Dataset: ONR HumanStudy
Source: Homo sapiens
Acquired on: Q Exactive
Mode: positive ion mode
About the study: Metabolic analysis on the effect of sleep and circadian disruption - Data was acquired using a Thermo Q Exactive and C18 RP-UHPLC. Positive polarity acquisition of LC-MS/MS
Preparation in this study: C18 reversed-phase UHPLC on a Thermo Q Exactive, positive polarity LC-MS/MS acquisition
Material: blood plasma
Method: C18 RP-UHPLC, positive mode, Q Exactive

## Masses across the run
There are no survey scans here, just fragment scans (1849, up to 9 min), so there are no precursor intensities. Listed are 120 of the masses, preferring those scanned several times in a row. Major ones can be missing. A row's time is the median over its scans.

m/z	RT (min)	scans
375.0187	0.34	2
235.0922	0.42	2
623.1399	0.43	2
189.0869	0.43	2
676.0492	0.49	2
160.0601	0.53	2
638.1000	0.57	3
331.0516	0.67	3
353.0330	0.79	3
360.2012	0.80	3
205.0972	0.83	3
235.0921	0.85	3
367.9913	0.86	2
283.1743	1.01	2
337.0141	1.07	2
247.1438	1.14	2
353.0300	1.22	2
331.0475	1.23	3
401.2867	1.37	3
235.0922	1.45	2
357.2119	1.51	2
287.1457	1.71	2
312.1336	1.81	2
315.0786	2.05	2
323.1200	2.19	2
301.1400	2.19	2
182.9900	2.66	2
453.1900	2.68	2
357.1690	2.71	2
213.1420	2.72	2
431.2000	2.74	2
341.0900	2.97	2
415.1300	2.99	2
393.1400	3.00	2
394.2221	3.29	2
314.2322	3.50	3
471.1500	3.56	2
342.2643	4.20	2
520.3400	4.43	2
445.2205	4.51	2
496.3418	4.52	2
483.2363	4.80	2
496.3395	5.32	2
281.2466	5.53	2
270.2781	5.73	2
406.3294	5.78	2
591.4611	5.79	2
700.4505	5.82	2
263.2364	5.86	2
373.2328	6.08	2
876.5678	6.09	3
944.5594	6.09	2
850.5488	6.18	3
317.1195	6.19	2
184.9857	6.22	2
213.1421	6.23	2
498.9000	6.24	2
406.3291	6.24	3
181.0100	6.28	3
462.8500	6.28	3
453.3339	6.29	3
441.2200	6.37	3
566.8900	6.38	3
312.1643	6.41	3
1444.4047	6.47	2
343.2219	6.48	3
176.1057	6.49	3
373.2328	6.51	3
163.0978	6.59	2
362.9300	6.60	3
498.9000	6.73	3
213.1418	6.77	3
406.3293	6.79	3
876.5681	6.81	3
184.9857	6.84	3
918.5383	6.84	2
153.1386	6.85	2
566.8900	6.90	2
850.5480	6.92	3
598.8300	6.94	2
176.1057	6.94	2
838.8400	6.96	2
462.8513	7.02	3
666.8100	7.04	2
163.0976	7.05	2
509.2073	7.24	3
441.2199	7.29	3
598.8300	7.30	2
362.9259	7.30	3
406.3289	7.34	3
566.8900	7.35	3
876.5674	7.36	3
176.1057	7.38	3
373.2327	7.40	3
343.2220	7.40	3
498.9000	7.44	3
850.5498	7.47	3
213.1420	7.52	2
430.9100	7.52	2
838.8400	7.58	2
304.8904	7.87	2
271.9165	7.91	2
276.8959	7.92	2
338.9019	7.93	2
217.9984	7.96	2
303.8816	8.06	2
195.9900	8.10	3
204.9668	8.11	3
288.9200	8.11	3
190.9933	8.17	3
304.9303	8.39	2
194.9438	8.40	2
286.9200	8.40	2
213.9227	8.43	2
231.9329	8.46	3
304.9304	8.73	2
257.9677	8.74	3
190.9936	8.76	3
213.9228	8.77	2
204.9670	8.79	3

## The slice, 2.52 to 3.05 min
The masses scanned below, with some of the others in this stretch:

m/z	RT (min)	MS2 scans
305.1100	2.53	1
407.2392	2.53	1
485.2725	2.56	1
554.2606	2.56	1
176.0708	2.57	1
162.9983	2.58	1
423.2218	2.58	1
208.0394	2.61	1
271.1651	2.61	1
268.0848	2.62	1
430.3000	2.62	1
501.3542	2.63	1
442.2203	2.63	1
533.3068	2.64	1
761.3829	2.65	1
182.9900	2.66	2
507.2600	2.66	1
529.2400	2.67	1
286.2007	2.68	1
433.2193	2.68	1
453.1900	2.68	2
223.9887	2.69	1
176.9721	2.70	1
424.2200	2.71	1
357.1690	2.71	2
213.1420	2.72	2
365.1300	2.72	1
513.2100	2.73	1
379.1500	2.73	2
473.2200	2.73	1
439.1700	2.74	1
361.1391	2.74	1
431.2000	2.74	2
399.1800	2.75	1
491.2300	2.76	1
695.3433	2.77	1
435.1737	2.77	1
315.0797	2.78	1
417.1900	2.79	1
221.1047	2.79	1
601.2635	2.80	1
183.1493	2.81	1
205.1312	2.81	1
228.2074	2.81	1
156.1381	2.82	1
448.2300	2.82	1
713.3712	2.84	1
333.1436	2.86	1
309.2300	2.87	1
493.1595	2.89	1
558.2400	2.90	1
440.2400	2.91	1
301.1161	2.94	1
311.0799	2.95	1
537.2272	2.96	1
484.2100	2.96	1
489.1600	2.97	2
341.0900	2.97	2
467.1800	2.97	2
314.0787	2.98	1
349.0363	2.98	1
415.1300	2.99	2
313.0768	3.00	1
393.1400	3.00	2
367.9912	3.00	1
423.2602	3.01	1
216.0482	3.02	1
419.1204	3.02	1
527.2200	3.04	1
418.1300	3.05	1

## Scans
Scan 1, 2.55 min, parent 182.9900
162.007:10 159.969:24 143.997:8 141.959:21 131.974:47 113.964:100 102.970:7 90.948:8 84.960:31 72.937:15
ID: Reads as inorganic or metal-containing ion. Estimated probability 0.80.

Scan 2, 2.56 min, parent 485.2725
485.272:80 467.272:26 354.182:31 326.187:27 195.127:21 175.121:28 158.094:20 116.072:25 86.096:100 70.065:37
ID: Low-mass fragments fit 116.072 C5H10NO2+, 86.096 C5H12N+, 70.065 C4H8N+. No confident formula. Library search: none.

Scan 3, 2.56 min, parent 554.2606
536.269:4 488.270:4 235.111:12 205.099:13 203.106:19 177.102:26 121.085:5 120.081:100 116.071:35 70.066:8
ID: Ion C28H36N5O7+, likely [M+H]+ of C28H35N5O7; structure open. Estimated probability 0.87. Likely class: Polypeptides.
Chance of each structure for C28H35N5O7 [M+H]+:
  NCC(=O)NC(Cc1ccccc1)C(=O)NC(Cc1ccccc1)C(=O)NC(CO)C(=O)N1CCCC1C(=O)O (in silico), p=0.04
  NCC(=O)NC(Cc1ccccc1)C(=O)NC(CO)C(=O)NC(Cc1ccccc1)C(=O)N1CCCC1C(=O)O (in silico), p=0.03
  NC(Cc1ccccc1)C(=O)NC(CO)C(=O)NC(Cc1ccccc1)C(=O)NCC(=O)N1CCCC1C(=O)O (in silico), p=0.03
  not listed, p=0.90

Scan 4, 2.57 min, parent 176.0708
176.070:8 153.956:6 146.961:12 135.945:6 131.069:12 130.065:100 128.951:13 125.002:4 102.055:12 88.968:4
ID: Neutral losses: CH2O2 to 130.065. Likely Indole-3-acetic acid, O=C(O)Cc1c[nH]c2ccccc12 (C10H9NO2, [M+H]+). Estimated probability 0.78. Likely class: Indoles and derivatives.
Chance of each structure for C10H9NO2 [M+H]+:
  Indole-3-acetic acid, O=C(O)Cc1c[nH]c2ccccc12, p=0.78
  not listed, p=0.22

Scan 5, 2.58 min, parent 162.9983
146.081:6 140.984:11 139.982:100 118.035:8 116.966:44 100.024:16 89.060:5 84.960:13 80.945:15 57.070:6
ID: Reads as inorganic or metal-containing ion. Estimated probability 0.80.

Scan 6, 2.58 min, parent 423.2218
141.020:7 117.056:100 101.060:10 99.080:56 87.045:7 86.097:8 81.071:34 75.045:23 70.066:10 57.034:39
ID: Low-mass fragments fit 101.060 C5H9O2+, 81.071 C6H9+, 75.045 C3H7O2+, 70.066 C4H8N+, 57.034 C3H5O+. No confident formula. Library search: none.

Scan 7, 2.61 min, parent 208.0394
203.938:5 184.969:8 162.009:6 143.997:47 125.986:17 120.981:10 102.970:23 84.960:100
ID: Probably not a sample metabolite as such: calcium adduct ion, CaC7H10N3O2+. Estimated probability 0.80.

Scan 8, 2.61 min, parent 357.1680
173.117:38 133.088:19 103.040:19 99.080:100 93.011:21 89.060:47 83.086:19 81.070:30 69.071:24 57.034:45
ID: Low-mass fragments fit 89.060 C4H9O2+, 83.086 C6H11+, 81.070 C6H9+, 69.071 C5H9+, 57.034 C3H5O+. Candidate ion formulas, none certain: C21H25O5+, score 0.39. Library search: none.

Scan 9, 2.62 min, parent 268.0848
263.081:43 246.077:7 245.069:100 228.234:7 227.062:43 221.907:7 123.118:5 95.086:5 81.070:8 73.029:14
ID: Low-mass fragments fit 123.118 C9H15+, 95.086 C7H11+, 81.070 C6H9+, 73.029 C3H5O2+. No confident formula. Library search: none.

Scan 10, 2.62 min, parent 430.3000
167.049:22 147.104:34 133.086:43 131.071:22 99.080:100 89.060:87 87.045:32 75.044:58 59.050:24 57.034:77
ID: The ion is C19H44NO9+. Estimated probability 0.96. Likely class: Organooxygen compounds. This scan alone may not settle the call.

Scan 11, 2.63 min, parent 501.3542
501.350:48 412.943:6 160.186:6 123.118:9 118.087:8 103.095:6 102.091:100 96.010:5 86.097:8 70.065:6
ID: Low-mass fragments fit 123.118 C9H15+, 118.087 C5H12NO2+, 86.097 C5H12N+, 70.065 C4H8N+. Candidate ion formulas, none certain: C26H49N2O7+, score 0.15. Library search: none.

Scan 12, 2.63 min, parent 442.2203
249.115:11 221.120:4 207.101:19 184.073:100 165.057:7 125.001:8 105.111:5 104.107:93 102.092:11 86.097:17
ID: Ion C18H37NO9P+, likely [M+H]+ of C18H36NO9P; structure open. Estimated probability 0.87. Likely class: Glycerophospholipids.

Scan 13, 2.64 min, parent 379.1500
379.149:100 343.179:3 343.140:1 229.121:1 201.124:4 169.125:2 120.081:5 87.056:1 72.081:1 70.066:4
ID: Low-mass fragments fit 120.081 C8H10N+, 87.056 C3H7N2O+, 72.081 C4H10N+, 70.066 C4H8N+. No confident formula. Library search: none.

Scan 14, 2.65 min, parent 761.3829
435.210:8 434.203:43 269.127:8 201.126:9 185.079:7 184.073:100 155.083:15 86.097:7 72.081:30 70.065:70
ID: Low-mass fragments fit 86.097 C5H12N+, 72.081 C4H10N+, 70.065 C4H8N+. No confident formula. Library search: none.

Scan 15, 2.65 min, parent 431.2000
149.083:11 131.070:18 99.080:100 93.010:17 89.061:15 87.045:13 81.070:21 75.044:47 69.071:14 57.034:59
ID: Low-mass fragments fit 89.061 C4H9O2+, 81.070 C6H9+, 75.044 C3H7O2+, 69.071 C5H9+, 57.034 C3H5O+. Candidate ion formulas, none certain: C23H31N2O4S+, score 0.30. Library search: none.

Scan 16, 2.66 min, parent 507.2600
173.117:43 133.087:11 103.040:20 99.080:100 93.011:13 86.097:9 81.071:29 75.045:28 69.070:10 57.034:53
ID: Low-mass fragments fit 86.097 C5H12N+, 81.071 C6H9+, 75.045 C3H7O2+, 69.070 C5H9+, 57.034 C3H5O+. No confident formula. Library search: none.

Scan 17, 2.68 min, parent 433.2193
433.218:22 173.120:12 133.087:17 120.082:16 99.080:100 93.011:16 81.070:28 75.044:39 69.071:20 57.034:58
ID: Low-mass fragments fit 81.070 C6H9+, 75.044 C3H7O2+, 69.071 C5H9+, 57.034 C3H5O+. No confident formula. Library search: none.

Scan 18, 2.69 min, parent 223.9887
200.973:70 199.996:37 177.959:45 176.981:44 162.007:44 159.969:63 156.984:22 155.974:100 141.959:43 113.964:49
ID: Reads as inorganic or metal-containing ion. Estimated probability 0.80.

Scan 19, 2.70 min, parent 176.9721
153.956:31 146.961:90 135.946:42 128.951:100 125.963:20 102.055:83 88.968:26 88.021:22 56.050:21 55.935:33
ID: Reads as inorganic or metal-containing ion. Estimated probability 0.80.

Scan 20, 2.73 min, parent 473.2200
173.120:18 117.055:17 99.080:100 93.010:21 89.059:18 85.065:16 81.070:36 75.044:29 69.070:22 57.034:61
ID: Low-mass fragments fit 89.059 C4H9O2+, 81.070 C6H9+, 75.044 C3H7O2+, 69.070 C5H9+, 57.034 C3H5O+. No confident formula. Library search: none.

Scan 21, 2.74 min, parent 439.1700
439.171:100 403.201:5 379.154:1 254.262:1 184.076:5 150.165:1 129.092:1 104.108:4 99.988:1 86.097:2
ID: Low-mass fragments fit 129.092 C7H13O2+, 104.108 C5H14NO+, 86.097 C5H12N+. No confident formula. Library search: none.

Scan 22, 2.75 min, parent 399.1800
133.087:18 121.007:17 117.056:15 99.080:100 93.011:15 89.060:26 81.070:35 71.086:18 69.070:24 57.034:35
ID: Low-mass fragments fit 89.060 C4H9O2+, 81.070 C6H9+, 71.086 C5H11+, 69.070 C5H9+, 57.034 C3H5O+. No confident formula. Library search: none.

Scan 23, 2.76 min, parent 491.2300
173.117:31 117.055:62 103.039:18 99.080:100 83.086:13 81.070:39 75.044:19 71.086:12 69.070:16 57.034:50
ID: Ion formula probably C24H35N4O5S+. This spectrum alone may not be enough to confirm it. Estimated probability 0.60.
Chance of each structure for C24H34N4O5S [M+H]+:
  CSCCC(N)C(=O)NC(Cc1ccccc1)C(=O)N1CCCC1C(=O)N1CCCC1C(=O)O (in silico), p=0.10
  not listed, p=0.90

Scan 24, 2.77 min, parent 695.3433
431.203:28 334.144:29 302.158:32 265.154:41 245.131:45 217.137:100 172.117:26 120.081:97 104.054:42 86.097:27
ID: Low-mass fragments fit 120.081 C8H10N+, 86.097 C5H12N+. No confident formula. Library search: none.

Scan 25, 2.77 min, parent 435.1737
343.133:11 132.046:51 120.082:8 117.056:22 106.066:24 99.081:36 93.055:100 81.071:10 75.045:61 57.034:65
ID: Ion formula probably C21H27N2O8+. Estimated probability 0.63.
Chance of each structure for C21H26N2O8 [M+H]+:
  O=C(Nc1ccc(Cc2ccc(NC(=O)OCC(O)CO)cc2)cc1)OCC(O)CO (in silico), p=0.18
  not listed, p=0.82

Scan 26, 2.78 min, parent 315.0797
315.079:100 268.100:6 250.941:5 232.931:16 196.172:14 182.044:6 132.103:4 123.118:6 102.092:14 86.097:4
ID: The ion is C10H16N2NaO8+. This ion alone may not settle the call.

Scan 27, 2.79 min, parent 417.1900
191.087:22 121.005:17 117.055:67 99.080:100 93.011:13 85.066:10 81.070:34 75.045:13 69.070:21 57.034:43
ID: Low-mass fragments fit 117.055 C5H9O3+, 81.070 C6H9+, 75.045 C3H7O2+, 69.070 C5H9+, 57.034 C3H5O+. No confident formula. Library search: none.

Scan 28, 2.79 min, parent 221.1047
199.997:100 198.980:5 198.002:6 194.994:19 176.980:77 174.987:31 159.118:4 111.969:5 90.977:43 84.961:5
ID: The ion is C10H18KN2O+. This ion alone may not settle the call. Much of the strong signal is not assigned to this ion.

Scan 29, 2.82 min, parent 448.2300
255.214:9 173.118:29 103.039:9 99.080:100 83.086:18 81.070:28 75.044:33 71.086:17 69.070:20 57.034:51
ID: Low-mass fragments fit 83.086 C6H11+, 81.070 C6H9+, 75.044 C3H7O2+, 69.070 C5H9+, 57.034 C3H5O+. Candidate ion formulas, none certain: C24H34NO7+, score 0.22. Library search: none.

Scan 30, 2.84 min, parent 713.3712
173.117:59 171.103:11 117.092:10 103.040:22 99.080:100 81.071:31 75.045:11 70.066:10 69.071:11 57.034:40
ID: Low-mass fragments fit 103.040 C4H7O3+, 81.071 C6H9+, 75.045 C3H7O2+, 69.071 C5H9+, 57.034 C3H5O+. No confident formula. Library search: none.

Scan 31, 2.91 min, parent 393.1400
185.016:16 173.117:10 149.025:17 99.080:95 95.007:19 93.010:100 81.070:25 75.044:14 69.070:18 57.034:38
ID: Low-mass fragments fit 81.070 C6H9+, 75.044 C3H7O2+, 69.070 C5H9+, 57.034 C3H5O+. No confident formula. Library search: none.

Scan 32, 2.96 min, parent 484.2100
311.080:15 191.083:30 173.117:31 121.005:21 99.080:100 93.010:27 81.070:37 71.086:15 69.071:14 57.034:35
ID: Low-mass fragments fit 81.070 C6H9+, 71.086 C5H11+, 69.071 C5H9+, 57.034 C3H5O+. No confident formula. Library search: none.

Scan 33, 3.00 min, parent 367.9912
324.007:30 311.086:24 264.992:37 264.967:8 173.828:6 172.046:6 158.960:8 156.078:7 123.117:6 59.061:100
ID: Low-mass fragments fit 123.117 C9H15+, 59.061 C2H7N2+. No confident formula. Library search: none.

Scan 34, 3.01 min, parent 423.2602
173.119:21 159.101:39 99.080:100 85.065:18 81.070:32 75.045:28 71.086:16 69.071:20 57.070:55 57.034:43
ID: Low-mass fragments fit 81.070 C6H9+, 75.045 C3H7O2+, 69.071 C5H9+, 57.070 C4H9+, 57.034 C3H5O+. No confident formula. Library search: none.

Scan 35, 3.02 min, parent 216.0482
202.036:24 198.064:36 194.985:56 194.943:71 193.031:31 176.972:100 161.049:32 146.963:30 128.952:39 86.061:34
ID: Low-mass fragments fit 86.061 C4H8NO+. No confident formula. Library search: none.

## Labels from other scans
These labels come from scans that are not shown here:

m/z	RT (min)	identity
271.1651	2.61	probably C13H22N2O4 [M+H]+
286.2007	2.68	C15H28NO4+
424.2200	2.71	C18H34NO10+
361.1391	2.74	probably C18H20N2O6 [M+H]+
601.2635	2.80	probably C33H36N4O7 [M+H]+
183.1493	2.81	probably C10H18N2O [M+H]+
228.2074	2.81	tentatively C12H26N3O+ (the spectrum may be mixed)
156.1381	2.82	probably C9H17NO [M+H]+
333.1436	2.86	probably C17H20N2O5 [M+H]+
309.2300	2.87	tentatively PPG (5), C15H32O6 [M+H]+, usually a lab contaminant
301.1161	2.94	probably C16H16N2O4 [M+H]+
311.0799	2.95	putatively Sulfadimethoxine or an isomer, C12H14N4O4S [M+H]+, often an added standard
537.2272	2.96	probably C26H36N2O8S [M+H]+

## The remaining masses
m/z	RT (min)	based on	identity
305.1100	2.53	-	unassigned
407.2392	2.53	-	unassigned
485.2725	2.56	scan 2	unassigned
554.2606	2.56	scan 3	probably C28H35N5O7 [M+H]+
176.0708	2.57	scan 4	likely Indole-3-acetic acid, C10H9NO2 [M+H]+
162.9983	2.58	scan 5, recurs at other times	probably an inorganic or metal-containing ion (perhaps background, or a peak's tail)
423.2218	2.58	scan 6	unassigned
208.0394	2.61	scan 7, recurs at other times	probably a calcium adduct ion (perhaps background, or a peak's tail)
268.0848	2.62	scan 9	unassigned
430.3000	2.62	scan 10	probably C19H44NO9+
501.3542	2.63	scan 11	unassigned
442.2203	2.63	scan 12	probably C18H36NO9P [M+H]+
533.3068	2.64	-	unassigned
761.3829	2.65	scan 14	unassigned
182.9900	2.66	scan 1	probably an inorganic or metal-containing ion
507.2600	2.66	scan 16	unassigned
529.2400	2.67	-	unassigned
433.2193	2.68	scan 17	unassigned
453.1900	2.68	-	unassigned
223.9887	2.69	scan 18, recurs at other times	probably an inorganic or metal-containing ion (perhaps background, or a peak's tail)
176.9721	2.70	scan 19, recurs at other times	probably an inorganic or metal-containing ion (perhaps background, or a peak's tail)
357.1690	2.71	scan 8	unassigned
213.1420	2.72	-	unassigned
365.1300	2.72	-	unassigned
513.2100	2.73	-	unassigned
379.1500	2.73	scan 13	unassigned
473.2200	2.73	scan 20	unassigned
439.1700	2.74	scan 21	unassigned
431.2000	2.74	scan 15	unassigned
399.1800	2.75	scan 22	unassigned
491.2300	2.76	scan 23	tentatively C24H35N4O5S+
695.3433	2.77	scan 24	unassigned
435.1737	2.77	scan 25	tentatively C21H27N2O8+
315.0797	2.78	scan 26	probably C10H16N2NaO8+
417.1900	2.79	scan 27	unassigned
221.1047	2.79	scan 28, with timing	probably [M+K]+ of the molecule that gives 183.1493 (C10H18N2O)
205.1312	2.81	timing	probably [M+Na]+ of the molecule that gives 183.1493 (C10H18N2O)
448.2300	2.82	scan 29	unassigned
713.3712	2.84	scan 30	unassigned
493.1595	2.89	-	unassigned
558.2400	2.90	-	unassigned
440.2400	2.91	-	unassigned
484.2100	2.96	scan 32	unassigned
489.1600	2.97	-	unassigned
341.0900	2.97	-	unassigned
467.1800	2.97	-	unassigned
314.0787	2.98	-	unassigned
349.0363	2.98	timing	probably [M+K]+ of the molecule that gives 311.0799 (putatively Sulfadimethoxine or an isomer), often an added standard
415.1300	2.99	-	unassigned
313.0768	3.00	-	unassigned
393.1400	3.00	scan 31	unassigned
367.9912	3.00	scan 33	unassigned
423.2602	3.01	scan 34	unassigned
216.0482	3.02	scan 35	unassigned
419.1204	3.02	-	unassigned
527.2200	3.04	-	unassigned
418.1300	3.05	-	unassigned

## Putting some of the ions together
- At 2.81 min, 3 masses probably come from one molecule, C10H18N2O: 183.1493 [M+H]+, 205.1312 [M+Na]+ and 221.1047 [M+K]+.
- At 2.95 min, 2 masses probably come from one molecule, putatively Sulfadimethoxine or an isomer (C12H14N4O4S), often an added standard: 311.0799 [M+H]+ and 349.0363 [M+K]+.